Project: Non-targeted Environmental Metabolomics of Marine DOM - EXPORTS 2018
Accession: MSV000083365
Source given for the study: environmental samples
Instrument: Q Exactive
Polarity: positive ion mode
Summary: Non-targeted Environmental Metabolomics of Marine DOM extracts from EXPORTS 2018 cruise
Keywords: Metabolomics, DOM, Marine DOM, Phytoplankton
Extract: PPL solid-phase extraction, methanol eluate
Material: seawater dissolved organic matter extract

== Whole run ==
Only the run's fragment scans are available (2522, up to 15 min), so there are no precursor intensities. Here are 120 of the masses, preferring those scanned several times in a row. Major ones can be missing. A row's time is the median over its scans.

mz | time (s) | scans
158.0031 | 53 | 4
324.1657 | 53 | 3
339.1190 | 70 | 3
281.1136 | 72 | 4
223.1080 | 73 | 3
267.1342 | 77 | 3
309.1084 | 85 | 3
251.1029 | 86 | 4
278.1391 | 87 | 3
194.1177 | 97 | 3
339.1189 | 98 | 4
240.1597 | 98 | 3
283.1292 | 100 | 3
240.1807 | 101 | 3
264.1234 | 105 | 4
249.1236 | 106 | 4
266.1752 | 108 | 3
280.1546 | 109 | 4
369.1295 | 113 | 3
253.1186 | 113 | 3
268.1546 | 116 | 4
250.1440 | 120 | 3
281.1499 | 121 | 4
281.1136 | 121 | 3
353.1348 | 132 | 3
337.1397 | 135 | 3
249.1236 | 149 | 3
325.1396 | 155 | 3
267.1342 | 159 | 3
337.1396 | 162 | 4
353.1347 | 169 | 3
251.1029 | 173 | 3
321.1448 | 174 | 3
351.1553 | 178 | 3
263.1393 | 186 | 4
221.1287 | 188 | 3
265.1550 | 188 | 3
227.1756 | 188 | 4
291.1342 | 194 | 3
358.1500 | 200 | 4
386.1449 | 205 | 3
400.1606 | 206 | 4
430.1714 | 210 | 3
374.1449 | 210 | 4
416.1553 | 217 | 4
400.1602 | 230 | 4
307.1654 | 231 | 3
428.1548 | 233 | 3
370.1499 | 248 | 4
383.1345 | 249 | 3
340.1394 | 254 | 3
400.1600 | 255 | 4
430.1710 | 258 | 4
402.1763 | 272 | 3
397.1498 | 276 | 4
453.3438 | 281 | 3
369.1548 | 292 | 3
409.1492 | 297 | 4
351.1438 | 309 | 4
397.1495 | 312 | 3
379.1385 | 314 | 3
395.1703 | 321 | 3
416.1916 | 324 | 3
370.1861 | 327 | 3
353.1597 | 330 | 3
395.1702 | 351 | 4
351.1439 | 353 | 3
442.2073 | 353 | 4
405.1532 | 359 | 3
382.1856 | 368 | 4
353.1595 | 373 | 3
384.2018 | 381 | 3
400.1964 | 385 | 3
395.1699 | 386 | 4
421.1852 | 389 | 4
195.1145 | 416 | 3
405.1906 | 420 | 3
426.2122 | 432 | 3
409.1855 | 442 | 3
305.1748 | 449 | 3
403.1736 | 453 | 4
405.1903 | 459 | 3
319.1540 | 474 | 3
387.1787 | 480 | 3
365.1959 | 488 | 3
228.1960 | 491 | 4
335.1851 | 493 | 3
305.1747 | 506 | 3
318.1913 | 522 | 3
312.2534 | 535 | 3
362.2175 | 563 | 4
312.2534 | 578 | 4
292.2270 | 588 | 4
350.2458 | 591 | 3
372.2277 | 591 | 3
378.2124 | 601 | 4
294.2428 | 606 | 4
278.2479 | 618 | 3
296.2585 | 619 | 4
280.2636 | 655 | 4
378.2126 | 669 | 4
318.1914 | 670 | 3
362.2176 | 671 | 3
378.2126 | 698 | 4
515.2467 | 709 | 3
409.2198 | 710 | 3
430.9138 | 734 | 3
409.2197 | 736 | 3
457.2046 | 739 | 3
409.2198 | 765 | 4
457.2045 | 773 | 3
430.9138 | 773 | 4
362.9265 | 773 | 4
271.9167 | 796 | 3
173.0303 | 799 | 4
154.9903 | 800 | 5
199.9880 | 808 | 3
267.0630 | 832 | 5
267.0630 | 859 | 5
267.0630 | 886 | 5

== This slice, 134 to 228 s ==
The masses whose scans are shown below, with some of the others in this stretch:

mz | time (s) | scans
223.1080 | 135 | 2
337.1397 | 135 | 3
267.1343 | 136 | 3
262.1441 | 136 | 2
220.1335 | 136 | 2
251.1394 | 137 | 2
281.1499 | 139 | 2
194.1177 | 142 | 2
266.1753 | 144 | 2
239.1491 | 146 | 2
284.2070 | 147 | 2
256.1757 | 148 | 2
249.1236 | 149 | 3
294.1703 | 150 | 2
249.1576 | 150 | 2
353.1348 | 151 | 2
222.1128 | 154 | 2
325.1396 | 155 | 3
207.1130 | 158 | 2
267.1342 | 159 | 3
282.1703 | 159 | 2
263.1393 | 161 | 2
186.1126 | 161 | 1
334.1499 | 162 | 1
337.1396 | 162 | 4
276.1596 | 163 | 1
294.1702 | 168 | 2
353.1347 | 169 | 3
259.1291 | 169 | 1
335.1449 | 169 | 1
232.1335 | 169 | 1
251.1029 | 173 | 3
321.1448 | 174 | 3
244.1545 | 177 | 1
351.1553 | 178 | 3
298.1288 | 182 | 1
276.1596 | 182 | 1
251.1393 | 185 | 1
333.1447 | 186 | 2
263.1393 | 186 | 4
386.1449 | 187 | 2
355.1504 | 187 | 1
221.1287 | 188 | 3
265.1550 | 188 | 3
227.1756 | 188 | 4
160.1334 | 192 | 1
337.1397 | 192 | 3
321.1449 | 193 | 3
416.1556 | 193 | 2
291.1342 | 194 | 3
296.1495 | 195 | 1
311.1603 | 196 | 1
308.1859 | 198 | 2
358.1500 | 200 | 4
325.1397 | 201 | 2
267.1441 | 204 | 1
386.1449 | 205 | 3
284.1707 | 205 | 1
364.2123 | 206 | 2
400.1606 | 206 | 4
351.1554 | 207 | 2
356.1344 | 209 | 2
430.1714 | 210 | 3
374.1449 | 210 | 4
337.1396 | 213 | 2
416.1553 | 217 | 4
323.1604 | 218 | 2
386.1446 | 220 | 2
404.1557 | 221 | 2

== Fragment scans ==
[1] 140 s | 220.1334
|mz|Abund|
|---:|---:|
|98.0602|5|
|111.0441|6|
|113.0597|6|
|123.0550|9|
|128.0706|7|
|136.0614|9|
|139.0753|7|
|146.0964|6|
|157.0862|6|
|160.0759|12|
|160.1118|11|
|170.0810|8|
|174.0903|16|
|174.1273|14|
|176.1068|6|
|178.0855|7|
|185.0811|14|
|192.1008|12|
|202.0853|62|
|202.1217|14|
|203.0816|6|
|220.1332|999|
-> The ion is C13H18NO2+. This scan alone may not settle the call.

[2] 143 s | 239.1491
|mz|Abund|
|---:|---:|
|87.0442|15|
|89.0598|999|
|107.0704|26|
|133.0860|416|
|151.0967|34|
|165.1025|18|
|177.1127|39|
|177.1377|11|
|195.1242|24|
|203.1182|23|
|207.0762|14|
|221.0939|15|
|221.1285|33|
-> The ion is C10H23O6+. Class: Organooxygen compounds. May be an in-source fragment.
Peak formulas, by exact mass: 89.0598 C4H9O2+; 133.0860 C6H13O3+

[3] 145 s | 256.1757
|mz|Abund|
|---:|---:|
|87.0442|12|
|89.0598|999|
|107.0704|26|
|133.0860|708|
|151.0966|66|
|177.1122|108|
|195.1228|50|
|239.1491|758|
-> [M+NH4]+ of C10H22O6: pentaethylene glycol, OCCOCCOCCOCCOCCO. Class: Organooxygen compounds.
Structure candidates for C10H22O6 [M+NH4]+, most likely first: pentaethylene glycol, OCCOCCOCCOCCOCCO 0.91; not listed 0.09
Peak formulas, by exact mass: 89.0598 C4H9O2+ (*CCOCCO); 133.0860 C6H13O3+ (*CCOCCOCCO); 151.0966 C6H15O4+ (*OCCOCCOCCO); 177.1122 C8H17O4+ (*CCOCCOCCOCCO); 195.1228 C8H19O5+ (*OCCOCCOCCOCCO); 239.1491 C10H23O6+ loss of NH3

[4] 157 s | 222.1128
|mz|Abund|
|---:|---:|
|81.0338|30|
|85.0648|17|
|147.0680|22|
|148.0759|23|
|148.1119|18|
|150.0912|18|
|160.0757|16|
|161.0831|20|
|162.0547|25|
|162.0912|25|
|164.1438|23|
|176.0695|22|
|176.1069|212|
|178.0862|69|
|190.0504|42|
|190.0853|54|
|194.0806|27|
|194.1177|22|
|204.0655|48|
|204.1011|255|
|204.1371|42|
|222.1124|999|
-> C12H16NO3+; most likely C12H15NO3 as [M+H]+. No structure assigned.
Peak formulas, by exact mass: 81.0338 C5H5O+; 85.0648 C5H9O+; 148.0759 C9H10NO+ loss of C3H6O2; 148.1119 C10H14N+ loss of C2H2O3; 150.0912 C9H12NO+ loss of C3H4O2; 160.0757 C10H10NO+ loss of C2H6O2; 162.0547 C9H8NO2+ loss of C3H8O; 162.0912 C10H12NO+ loss of C2H4O2; 176.1069 C11H14NO+ loss of CH2O2; 178.0862 C10H12NO2+ loss of C2H4O; 194.0806 C10H12NO3+ loss of C2H4; 194.1177 C11H16NO2+ loss of CO; 204.1011 C12H14NO2+ loss of H2O; 222.1124 C12H16NO3+ (precursor)

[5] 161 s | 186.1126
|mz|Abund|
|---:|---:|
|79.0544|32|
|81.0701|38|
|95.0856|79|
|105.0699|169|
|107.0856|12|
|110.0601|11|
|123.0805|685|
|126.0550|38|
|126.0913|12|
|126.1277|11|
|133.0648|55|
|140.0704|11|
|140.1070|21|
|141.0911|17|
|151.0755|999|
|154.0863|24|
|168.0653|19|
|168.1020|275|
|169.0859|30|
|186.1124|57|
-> The ion is C9H16NO3+.
Peak formulas, by exact mass: 95.0856 C7H11+ loss of C2H5NO3; 105.0699 C8H9+; 133.0648 C9H9O+ loss of 2 H2O + NH3; 151.0755 C9H11O2+ loss of H2O + NH3; 168.1020 C9H14NO2+ loss of H2O; 186.1124 C9H16NO3+ (precursor)

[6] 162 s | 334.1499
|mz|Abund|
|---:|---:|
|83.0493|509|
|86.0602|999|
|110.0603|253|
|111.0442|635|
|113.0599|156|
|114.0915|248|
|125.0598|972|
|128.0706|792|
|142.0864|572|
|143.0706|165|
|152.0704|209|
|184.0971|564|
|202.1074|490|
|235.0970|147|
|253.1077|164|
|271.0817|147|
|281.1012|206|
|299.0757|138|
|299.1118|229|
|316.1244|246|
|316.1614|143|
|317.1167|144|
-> The ion is C14H24NO8+.
Peak formulas, by exact mass: 83.0493 C5H7O+; 111.0442 C6H7O2+; 113.0599 C6H9O2+; 125.0598 C7H9O2+; 143.0706 C7H11O3+; 152.0704 C8H10NO2+; 184.0971 C9H14NO3+; 202.1074 C9H16NO4+; 235.0970 C13H15O4+; 253.1077 C13H17O5+; 271.0817 C12H15O7+; 281.1012 C14H17O6+ loss of 2 H2O + NH3; 299.1118 C14H19O7+ loss of H2O + NH3

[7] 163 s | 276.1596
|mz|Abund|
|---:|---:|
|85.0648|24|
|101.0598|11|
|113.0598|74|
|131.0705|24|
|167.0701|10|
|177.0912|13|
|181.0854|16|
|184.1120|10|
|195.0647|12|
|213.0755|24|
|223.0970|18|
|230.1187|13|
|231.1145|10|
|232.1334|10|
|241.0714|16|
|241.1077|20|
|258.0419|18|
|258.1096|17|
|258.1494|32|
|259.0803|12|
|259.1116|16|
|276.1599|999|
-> The ion is C16H22NO3+.
Peak formulas, by exact mass: 85.0648 C5H9O+; 101.0598 C5H9O2+; 113.0598 C6H9O2+; 131.0705 C6H11O3+; 167.0701 C9H11O3+; 177.0912 C11H13O2+ loss of C5H9NO; 181.0854 C10H13O3+ loss of C6H9N; 184.1120 C13H14N+ loss of C3H8O3; 230.1187 C14H16NO2+ loss of C2H6O; 232.1334 C14H18NO2+ loss of C2H4O; 258.1494 C16H20NO2+ loss of H2O; 276.1599 C16H22NO3+ (precursor)

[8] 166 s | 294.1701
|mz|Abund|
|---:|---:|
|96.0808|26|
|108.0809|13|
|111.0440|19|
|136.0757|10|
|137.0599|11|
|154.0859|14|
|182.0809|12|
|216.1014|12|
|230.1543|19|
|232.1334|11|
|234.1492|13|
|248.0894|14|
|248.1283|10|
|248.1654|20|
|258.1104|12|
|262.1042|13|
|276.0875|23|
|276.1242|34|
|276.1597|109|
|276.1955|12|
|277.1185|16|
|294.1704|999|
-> The ion is C16H24NO4+.
Peak formulas, by exact mass: 96.0808 C6H10N+; 108.0809 C7H10N+; 111.0440 C6H7O2+; 136.0757 C8H10NO+; 137.0599 C8H9O2+; 154.0859 C8H12NO2+; 182.0809 C9H12NO3+; 216.1014 C13H14NO2+; 230.1543 C15H20NO+ loss of CH2O2 + H2O; 232.1334 C14H18NO2+ loss of C2H6O2; 234.1492 C14H20NO2+ loss of C2H4O2; 248.1283 C14H18NO3+ loss of C2H6O; 248.1654 C15H22NO2+ loss of CH2O2; 276.1597 C16H22NO3+ loss of H2O; 294.1704 C16H24NO4+ (precursor)

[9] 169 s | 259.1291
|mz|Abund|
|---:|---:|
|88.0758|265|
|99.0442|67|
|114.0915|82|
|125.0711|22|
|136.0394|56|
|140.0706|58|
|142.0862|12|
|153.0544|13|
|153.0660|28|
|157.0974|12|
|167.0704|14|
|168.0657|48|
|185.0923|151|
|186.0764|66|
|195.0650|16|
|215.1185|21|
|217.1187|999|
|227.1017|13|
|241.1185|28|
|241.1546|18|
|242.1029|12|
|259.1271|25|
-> C11H19N2O5+; most likely C11H18N2O5 as [M+H]+. No structure assigned.
Peak formulas, by exact mass: 88.0758 C4H10NO+; 99.0442 C5H7O2+; 114.0915 C6H12NO+; 136.0394 C7H6NO2+; 140.0706 C7H10NO2+; 168.0657 C8H10NO3+ loss of C3H9NO2; 185.0923 C8H13N2O3+ loss of C3H6O2; 186.0764 C8H12NO4+ loss of C3H7NO; 217.1187 C9H17N2O4+ loss of C2H2O; 259.1271 C11H19N2O5+ (precursor)

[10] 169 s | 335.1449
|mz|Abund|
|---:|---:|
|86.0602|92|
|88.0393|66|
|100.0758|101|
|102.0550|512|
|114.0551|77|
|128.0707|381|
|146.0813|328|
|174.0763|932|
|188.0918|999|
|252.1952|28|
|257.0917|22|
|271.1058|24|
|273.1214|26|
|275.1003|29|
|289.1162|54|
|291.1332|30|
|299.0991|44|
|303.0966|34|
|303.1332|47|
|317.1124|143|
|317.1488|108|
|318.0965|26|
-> C13H23N2O8+; most likely C13H22N2O8 as [M+H]+. No structure assigned. Class: Carboxylic acids and derivatives.
Structure candidates for C13H22N2O8 [M+H]+, most likely first: COC(=O)CN(CCN(CC(=O)OC)CC(=O)OC)CC(=O)O 0.31; not listed 0.69
Peak formulas, by exact mass: 86.0602 C4H8NO+; 88.0393 C3H6NO2+; 100.0758 C5H10NO+; 102.0550 C4H8NO2+; 114.0551 C5H8NO2+; 128.0707 C6H10NO2+; 146.0813 C6H12NO3+; 174.0763 C7H12NO4+; 188.0918 C8H14NO4+

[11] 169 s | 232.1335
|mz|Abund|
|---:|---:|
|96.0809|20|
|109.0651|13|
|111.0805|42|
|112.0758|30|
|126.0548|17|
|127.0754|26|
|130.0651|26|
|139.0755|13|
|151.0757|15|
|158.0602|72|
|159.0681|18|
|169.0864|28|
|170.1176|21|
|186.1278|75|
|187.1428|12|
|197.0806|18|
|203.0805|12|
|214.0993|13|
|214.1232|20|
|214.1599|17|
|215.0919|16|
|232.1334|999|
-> The ion is C14H18NO2+.
Peak formulas, by exact mass: 96.0809 C6H10N+; 109.0651 C7H9O+; 111.0805 C7H11O+; 112.0758 C6H10NO+; 126.0548 C6H8NO2+; 127.0754 C7H11O2+; 130.0651 C9H8N+; 139.0755 C8H11O2+ loss of C6H7N; 151.0757 C9H11O2+ loss of C5H7N; 158.0602 C10H8NO+ loss of C4H10O; 159.0681 C10H9NO+•; 186.1278 C13H16N+ loss of CH2O2; 214.0993 C14H14O2+•; 214.1232 C14H16NO+ loss of H2O; 232.1334 C14H18NO2+ (precursor)

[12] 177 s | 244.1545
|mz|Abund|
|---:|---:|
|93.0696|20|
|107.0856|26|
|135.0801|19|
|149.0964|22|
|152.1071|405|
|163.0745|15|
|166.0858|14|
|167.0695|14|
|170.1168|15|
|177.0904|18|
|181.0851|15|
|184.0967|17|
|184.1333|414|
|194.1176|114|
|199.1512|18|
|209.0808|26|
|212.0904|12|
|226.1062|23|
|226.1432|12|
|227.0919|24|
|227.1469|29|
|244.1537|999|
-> The ion is C12H22NO4+.
Peak formulas, by exact mass: 93.0696 C7H9+; 107.0856 C8H11+; 135.0801 C9H11O+; 149.0964 C10H13O+; 152.1071 C9H14NO+ loss of C3H8O3; 177.0904 C11H13O2+; 184.0967 C9H14NO3+ loss of C3H8O; 184.1333 C10H18NO2+ loss of C2H4O2; 194.1176 C11H16NO2+; 244.1537 C12H22NO4+ (precursor)

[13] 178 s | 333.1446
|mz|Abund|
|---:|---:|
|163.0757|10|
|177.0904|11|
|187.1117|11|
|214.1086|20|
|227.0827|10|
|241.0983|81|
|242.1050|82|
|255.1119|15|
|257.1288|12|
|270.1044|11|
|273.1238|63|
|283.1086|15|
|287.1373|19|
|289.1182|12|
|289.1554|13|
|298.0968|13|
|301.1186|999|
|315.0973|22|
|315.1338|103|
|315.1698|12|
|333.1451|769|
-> The ion is C17H21N2O5+.
Peak formulas, by exact mass: 241.0983 C14H13N2O2+ loss of C3H8O3; 273.1238 C15H17N2O3+ loss of C2H4O2; 301.1186 C16H17N2O4+ loss of CH4O; 315.1338 C17H19N2O4+ loss of H2O; 333.1451 C17H21N2O5+ (precursor)

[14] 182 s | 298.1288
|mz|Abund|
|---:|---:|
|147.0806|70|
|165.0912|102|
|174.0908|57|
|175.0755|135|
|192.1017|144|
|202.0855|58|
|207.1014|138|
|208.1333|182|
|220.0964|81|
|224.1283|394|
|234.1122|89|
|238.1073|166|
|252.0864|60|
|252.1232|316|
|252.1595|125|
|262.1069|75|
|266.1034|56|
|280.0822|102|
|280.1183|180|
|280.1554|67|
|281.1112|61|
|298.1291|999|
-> C14H20NO6+; most likely C14H19NO6 as [M+H]+. No structure assigned.
Peak formulas, by exact mass: 147.0806 C10H11O+; 165.0912 C10H13O2+; 174.0908 C11H12NO+; 175.0755 C11H11O2+; 192.1017 C11H14NO2+; 202.0855 C12H12NO2+; 207.1014 C12H15O3+ loss of C2H5NO3; 208.1333 C12H18NO2+ loss of C2H2O4; 220.0964 C12H14NO3+ loss of C2H6O3; 224.1283 C12H18NO3+ loss of C2H2O3; 234.1122 C13H16NO3+ loss of CH2O2 + H2O; 238.1073 C12H16NO4+ loss of C2H4O2; 252.0864 C12H14NO5+ loss of C2H6O; 252.1232 C13H18NO4+ loss of CH2O2; 262.1069 C14H16NO4+ loss of 2 H2O; 266.1034 C13H16NO5+ loss of CH4O; 280.1183 C14H18NO5+ loss of H2O; 298.1291 C14H20NO6+ (precursor)

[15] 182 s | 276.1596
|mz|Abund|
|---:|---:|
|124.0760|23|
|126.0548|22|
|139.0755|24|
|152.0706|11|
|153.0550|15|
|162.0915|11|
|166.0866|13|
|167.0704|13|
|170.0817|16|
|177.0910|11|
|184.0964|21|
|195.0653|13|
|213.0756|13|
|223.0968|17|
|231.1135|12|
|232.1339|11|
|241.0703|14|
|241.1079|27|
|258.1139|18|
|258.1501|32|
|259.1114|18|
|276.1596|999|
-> C16H22NO3+; most likely C16H21NO3 as [M+H]+. No structure assigned.
Peak formulas, by exact mass: 124.0760 C7H10NO+; 126.0548 C6H8NO2+; 139.0755 C8H11O2+; 152.0706 C8H10NO2+; 153.0550 C8H9O3+; 162.0915 C10H12NO+; 166.0866 C9H12NO2+; 167.0704 C9H11O3+; 170.0817 C8H12NO3+; 177.0910 C11H13O2+ loss of C5H9NO; 184.0964 C9H14NO3+ loss of C7H8; 232.1339 C14H18NO2+ loss of C2H4O; 276.1596 C16H22NO3+ (precursor)

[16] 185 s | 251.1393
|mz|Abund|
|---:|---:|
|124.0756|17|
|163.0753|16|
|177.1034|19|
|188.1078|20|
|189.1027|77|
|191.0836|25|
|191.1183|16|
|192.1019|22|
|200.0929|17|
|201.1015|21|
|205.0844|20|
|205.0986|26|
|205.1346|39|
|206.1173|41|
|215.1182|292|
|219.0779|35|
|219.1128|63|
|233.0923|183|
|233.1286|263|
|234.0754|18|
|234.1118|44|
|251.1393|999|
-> C13H19N2O3+; most likely C13H18N2O3 as [M+H]+. No structure assigned.
Peak formulas, by exact mass: 124.0756 C7H10NO+; 163.0753 C10H11O2+ loss of C3H8N2O; 188.1078 C12H14NO+ loss of CH5NO2; 189.1027 C11H13N2O+ loss of C2H6O2; 191.1183 C11H15N2O+ loss of C2H4O2; 192.1019 C11H14NO2+ loss of C2H5NO; 201.1015 C12H13N2O+; 205.1346 C12H17N2O+ loss of CH2O2; 206.1173 C12H16NO2+ loss of CH3NO; 215.1182 C13H15N2O+ loss of 2 H2O; 219.1128 C12H15N2O2+ loss of CH4O; 233.1286 C13H17N2O2+ loss of H2O; 234.1118 C13H16NO3+ loss of NH3; 251.1393 C13H19N2O3+ (precursor)

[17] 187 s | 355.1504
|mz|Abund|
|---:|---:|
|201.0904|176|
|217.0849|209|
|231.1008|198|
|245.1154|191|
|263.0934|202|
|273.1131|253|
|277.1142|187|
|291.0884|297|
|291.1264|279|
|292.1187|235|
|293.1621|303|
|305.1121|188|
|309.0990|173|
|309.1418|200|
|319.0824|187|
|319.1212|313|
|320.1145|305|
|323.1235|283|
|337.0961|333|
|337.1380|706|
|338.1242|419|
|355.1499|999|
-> The ion is C16H23N2O7+. Another ion of the same compound would help confirm this.

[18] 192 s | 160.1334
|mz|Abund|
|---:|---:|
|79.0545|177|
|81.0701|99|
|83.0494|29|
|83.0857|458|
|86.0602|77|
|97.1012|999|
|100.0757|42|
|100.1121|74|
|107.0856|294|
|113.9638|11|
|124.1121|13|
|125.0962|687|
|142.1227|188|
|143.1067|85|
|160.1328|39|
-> The ion is C8H18NO2+.
Peak formulas, by exact mass: 79.0545 C6H7+; 81.0701 C6H9+; 83.0857 C6H11+ loss of C2H7NO2; 86.0602 C4H8NO+ loss of C4H10O; 97.1012 C7H13+ loss of CH5NO2; 100.0757 C5H10NO+ loss of C3H8O; 100.1121 C6H14N+ loss of C2H4O2; 107.0856 C8H11+ loss of 2 H2O + NH3; 125.0962 C8H13O+ loss of H2O + NH3; 142.1227 C8H16NO+ loss of H2O; 143.1067 C8H15O2+ loss of NH3; 160.1328 C8H18NO2+ (precursor)

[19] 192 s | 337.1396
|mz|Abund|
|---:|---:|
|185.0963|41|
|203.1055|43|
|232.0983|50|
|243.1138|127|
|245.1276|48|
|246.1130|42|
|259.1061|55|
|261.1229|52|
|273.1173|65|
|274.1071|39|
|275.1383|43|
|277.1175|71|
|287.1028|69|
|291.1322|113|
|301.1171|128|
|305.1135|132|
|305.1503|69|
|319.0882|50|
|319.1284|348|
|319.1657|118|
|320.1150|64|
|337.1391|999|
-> Tentative composition C16H21N2O6+.
Peak formulas, by exact mass: 185.0963 C13H13O+; 243.1138 C14H15N2O2+ loss of C2H6O4; 245.1276 C14H17N2O2+ loss of C2H4O4; 246.1130 C14H16NO3+ loss of C2H5NO3; 259.1061 C11H17NO6+•; 261.1229 C14H17N2O3+ loss of C2H4O3; 274.1071 C15H16NO4+ loss of CH5NO2; 275.1383 C15H19N2O3+ loss of CH2O3; 277.1175 C14H17N2O4+ loss of C2H4O2; 287.1028 C15H15N2O4+; 305.1135 C15H17N2O5+ loss of CH4O; 319.1284 C16H19N2O5+ loss of H2O; 337.1391 C16H21N2O6+ (precursor)

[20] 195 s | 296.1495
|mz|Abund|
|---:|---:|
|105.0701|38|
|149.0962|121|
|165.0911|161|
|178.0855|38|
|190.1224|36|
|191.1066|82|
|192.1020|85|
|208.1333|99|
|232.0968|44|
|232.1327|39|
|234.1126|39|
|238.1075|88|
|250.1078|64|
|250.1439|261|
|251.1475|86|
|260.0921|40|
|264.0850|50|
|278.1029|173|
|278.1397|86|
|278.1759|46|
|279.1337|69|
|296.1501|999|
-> C15H22NO5+; most likely C15H21NO5 as [M+H]+. No structure assigned.
Peak formulas, by exact mass: 105.0701 C8H9+; 149.0962 C10H13O+; 165.0911 C10H13O2+; 178.0855 C10H12NO2+; 190.1224 C12H16NO+; 191.1066 C12H15O2+; 192.1020 C11H14NO2+; 208.1333 C12H18NO2+ loss of C3H4O3; 232.0968 C13H14NO3+; 232.1327 C14H18NO2+ loss of CH2O2 + H2O; 234.1126 C13H16NO3+ loss of C2H6O2; 238.1075 C12H16NO4+ loss of C3H6O; 250.1078 C13H16NO4+ loss of C2H6O; 250.1439 C14H20NO3+ loss of CH2O2; 278.1397 C15H20NO4+ loss of H2O; 296.1501 C15H22NO5+ (precursor)

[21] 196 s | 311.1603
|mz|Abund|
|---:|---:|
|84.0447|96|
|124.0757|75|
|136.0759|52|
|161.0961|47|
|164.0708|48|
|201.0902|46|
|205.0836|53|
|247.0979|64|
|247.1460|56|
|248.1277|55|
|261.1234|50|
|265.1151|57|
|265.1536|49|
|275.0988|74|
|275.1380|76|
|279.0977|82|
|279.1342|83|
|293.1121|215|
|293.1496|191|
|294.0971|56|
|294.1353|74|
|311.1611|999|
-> Tentative composition C15H23N2O5+.
Peak formulas, by exact mass: 84.0447 C4H6NO+; 124.0757 C7H10NO+; 136.0759 C8H10NO+; 161.0961 C11H13O+; 164.0708 C9H10NO2+; 201.0902 C13H13O2+; 248.1277 C14H18NO3+ loss of CH5NO2; 261.1234 C14H17N2O3+; 279.1342 C14H19N2O4+ loss of CH4O; 293.1496 C15H21N2O4+ loss of H2O; 311.1611 C15H23N2O5+ (precursor)

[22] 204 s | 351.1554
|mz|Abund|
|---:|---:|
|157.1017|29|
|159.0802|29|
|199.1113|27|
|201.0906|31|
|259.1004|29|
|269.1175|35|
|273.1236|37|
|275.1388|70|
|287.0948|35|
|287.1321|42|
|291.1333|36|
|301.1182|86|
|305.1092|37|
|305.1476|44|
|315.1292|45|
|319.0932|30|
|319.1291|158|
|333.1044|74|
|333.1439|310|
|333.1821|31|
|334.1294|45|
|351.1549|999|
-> Tentative composition C17H23N2O6+.
Peak formulas, by exact mass: 157.1017 C12H13+; 159.0802 C11H11O+; 199.1113 C14H15O+; 201.0906 C13H13O2+; 273.1236 C15H17N2O3+ loss of C2H6O3; 275.1388 C15H19N2O3+ loss of C2H4O3; 291.1333 C15H19N2O4+ loss of C2H4O2; 301.1182 C16H17N2O4+; 319.1291 C16H19N2O5+ loss of CH4O; 333.1439 C17H21N2O5+ loss of H2O; 334.1294 C17H20NO6+ loss of NH3; 351.1549 C17H23N2O6+ (precursor)

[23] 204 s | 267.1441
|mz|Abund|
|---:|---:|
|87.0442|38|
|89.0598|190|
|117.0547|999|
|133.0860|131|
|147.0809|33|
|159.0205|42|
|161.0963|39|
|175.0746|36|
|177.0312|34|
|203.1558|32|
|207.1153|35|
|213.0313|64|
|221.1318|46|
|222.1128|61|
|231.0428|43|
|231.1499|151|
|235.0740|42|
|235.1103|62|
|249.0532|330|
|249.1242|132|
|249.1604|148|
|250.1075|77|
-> C11H23O7+; most likely C11H22O7 as [M+H]+. No structure assigned. Class: Carboxylic acids and derivatives.
Peak formulas, by exact mass: 89.0598 C4H9O2+; 117.0547 C5H9O3+; 133.0860 C6H13O3+

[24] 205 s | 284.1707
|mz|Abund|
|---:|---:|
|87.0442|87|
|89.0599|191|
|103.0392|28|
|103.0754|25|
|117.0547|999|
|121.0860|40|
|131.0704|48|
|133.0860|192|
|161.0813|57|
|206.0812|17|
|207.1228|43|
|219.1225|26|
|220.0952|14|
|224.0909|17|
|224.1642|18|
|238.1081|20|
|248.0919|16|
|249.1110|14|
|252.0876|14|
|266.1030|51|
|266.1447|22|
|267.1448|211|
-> Comes out with scan 23, and the two masses fit one molecule, C11H22O7, as [M+H]+ there and [M+NH4]+ here. [M+NH4]+ of C11H22O7; best candidate, uncertain: COC(=O)COCCOCCOCCOCCO. Class: Carboxylic acids and derivatives.
Structure candidates for C11H22O7 [M+NH4]+, most likely first: COC(=O)COCCOCCOCCOCCO 0.69; not listed 0.31
Peak formulas, by exact mass: 87.0442 C4H7O2+; 89.0599 C4H9O2+; 117.0547 C5H9O3+; 131.0704 C6H11O3+; 133.0860 C6H13O3+; 207.1228 C9H19O5+ loss of C2H7NO2; 267.1448 C11H23O7+ loss of NH3

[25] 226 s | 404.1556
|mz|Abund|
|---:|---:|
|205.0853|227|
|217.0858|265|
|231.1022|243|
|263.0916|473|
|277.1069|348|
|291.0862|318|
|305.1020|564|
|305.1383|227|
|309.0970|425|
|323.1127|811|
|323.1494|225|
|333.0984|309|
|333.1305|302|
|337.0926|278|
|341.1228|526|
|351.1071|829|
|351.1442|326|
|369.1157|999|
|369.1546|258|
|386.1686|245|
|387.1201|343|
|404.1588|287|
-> C17H26NO10+; most likely C17H22O10 as [M+NH4]+. No structure assigned.
Peak formulas, by exact mass: 205.0853 C12H13O3+; 217.0858 C13H13O3+; 231.1022 C14H15O3+; 263.0916 C14H15O5+; 277.1069 C15H17O5+; 291.0862 C15H15O6+; 305.1020 C16H17O6+; 309.0970 C15H17O7+; 323.1127 C16H19O7+; 337.0926 C16H17O8+; 341.1228 C16H21O8+ loss of CH5NO2; 351.1071 C17H19O8+ loss of 2 H2O + NH3; 404.1588 C17H26NO10+ (precursor)

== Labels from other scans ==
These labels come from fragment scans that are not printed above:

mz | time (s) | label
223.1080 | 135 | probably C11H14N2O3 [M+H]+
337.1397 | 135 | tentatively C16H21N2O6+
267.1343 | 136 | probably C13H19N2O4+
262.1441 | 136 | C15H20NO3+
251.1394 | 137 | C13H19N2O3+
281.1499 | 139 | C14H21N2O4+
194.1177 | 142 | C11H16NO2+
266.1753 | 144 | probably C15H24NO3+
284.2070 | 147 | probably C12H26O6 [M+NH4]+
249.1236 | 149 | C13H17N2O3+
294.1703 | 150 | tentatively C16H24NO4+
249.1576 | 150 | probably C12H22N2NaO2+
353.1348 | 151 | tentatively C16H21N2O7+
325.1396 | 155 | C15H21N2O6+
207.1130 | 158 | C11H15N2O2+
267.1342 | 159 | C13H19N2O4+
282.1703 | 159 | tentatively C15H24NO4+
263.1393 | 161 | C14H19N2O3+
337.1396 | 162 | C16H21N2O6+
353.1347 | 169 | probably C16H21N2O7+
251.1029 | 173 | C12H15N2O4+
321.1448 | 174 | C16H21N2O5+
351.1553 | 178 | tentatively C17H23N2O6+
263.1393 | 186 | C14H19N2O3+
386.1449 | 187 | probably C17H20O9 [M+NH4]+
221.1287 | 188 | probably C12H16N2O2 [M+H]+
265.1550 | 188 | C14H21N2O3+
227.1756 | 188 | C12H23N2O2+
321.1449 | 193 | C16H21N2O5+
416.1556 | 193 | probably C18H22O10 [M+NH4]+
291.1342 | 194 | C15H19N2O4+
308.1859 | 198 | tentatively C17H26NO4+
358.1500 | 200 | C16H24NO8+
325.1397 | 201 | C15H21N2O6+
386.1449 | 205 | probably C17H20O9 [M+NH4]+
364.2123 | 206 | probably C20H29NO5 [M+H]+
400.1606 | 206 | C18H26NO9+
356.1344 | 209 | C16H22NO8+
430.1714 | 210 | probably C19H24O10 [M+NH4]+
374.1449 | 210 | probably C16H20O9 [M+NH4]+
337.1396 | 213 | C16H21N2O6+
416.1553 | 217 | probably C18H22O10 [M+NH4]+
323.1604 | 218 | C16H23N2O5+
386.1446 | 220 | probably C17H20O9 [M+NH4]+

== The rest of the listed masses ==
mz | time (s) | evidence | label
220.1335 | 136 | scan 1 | probably C13H18NO2+
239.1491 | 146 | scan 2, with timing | probably [M+H]+ of the molecule that gives 256.1757 (pentaethylene glycol), usually a lab contaminant
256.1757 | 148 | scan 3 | pentaethylene glycol, C10H22O6 [M+NH4]+, usually a lab contaminant
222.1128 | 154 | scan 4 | probably C12H15NO3 [M+H]+
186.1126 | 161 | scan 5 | C9H16NO3+
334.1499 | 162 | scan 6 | C14H24NO8+
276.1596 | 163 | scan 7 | C16H22NO3+
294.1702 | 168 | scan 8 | C16H24NO4+
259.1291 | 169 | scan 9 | probably C11H18N2O5 [M+H]+
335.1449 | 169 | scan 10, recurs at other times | probably C13H22N2O8 [M+H]+ (perhaps background, or a peak's tail)
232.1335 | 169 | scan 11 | C14H18NO2+
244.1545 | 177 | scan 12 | C12H22NO4+
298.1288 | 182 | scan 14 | probably C14H19NO6 [M+H]+
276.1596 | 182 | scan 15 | probably C16H21NO3 [M+H]+
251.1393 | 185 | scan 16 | probably C13H18N2O3 [M+H]+
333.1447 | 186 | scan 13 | C17H21N2O5+
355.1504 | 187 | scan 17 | probably C16H23N2O7+
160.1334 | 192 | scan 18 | C8H18NO2+
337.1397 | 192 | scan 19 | tentatively C16H21N2O6+
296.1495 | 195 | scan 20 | probably C15H21NO5 [M+H]+
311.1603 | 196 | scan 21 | tentatively C15H23N2O5+
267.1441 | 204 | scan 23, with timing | probably [M+H]+ of the molecule that gives 284.1707 (tentatively COC(=O)COCCOCCOCCOCCO), usually a lab contaminant
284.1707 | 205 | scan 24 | tentatively COC(=O)COCCOCCOCCOCCO, C11H22O7 [M+NH4]+, usually a lab contaminant
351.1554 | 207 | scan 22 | tentatively C17H23N2O6+
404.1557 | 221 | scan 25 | probably C17H22O10 [M+NH4]+

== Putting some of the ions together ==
- At 148 s, 2 masses probably come from one molecule, pentaethylene glycol (C10H22O6), usually a lab contaminant: 256.1757 [M+NH4]+ and 239.1491 [M+H]+.
- At 205 s, 2 masses probably come from one molecule, tentatively COC(=O)COCCOCCOCCOCCO (C11H22O7), usually a lab contaminant: 284.1707 [M+NH4]+ and 267.1441 [M+H]+.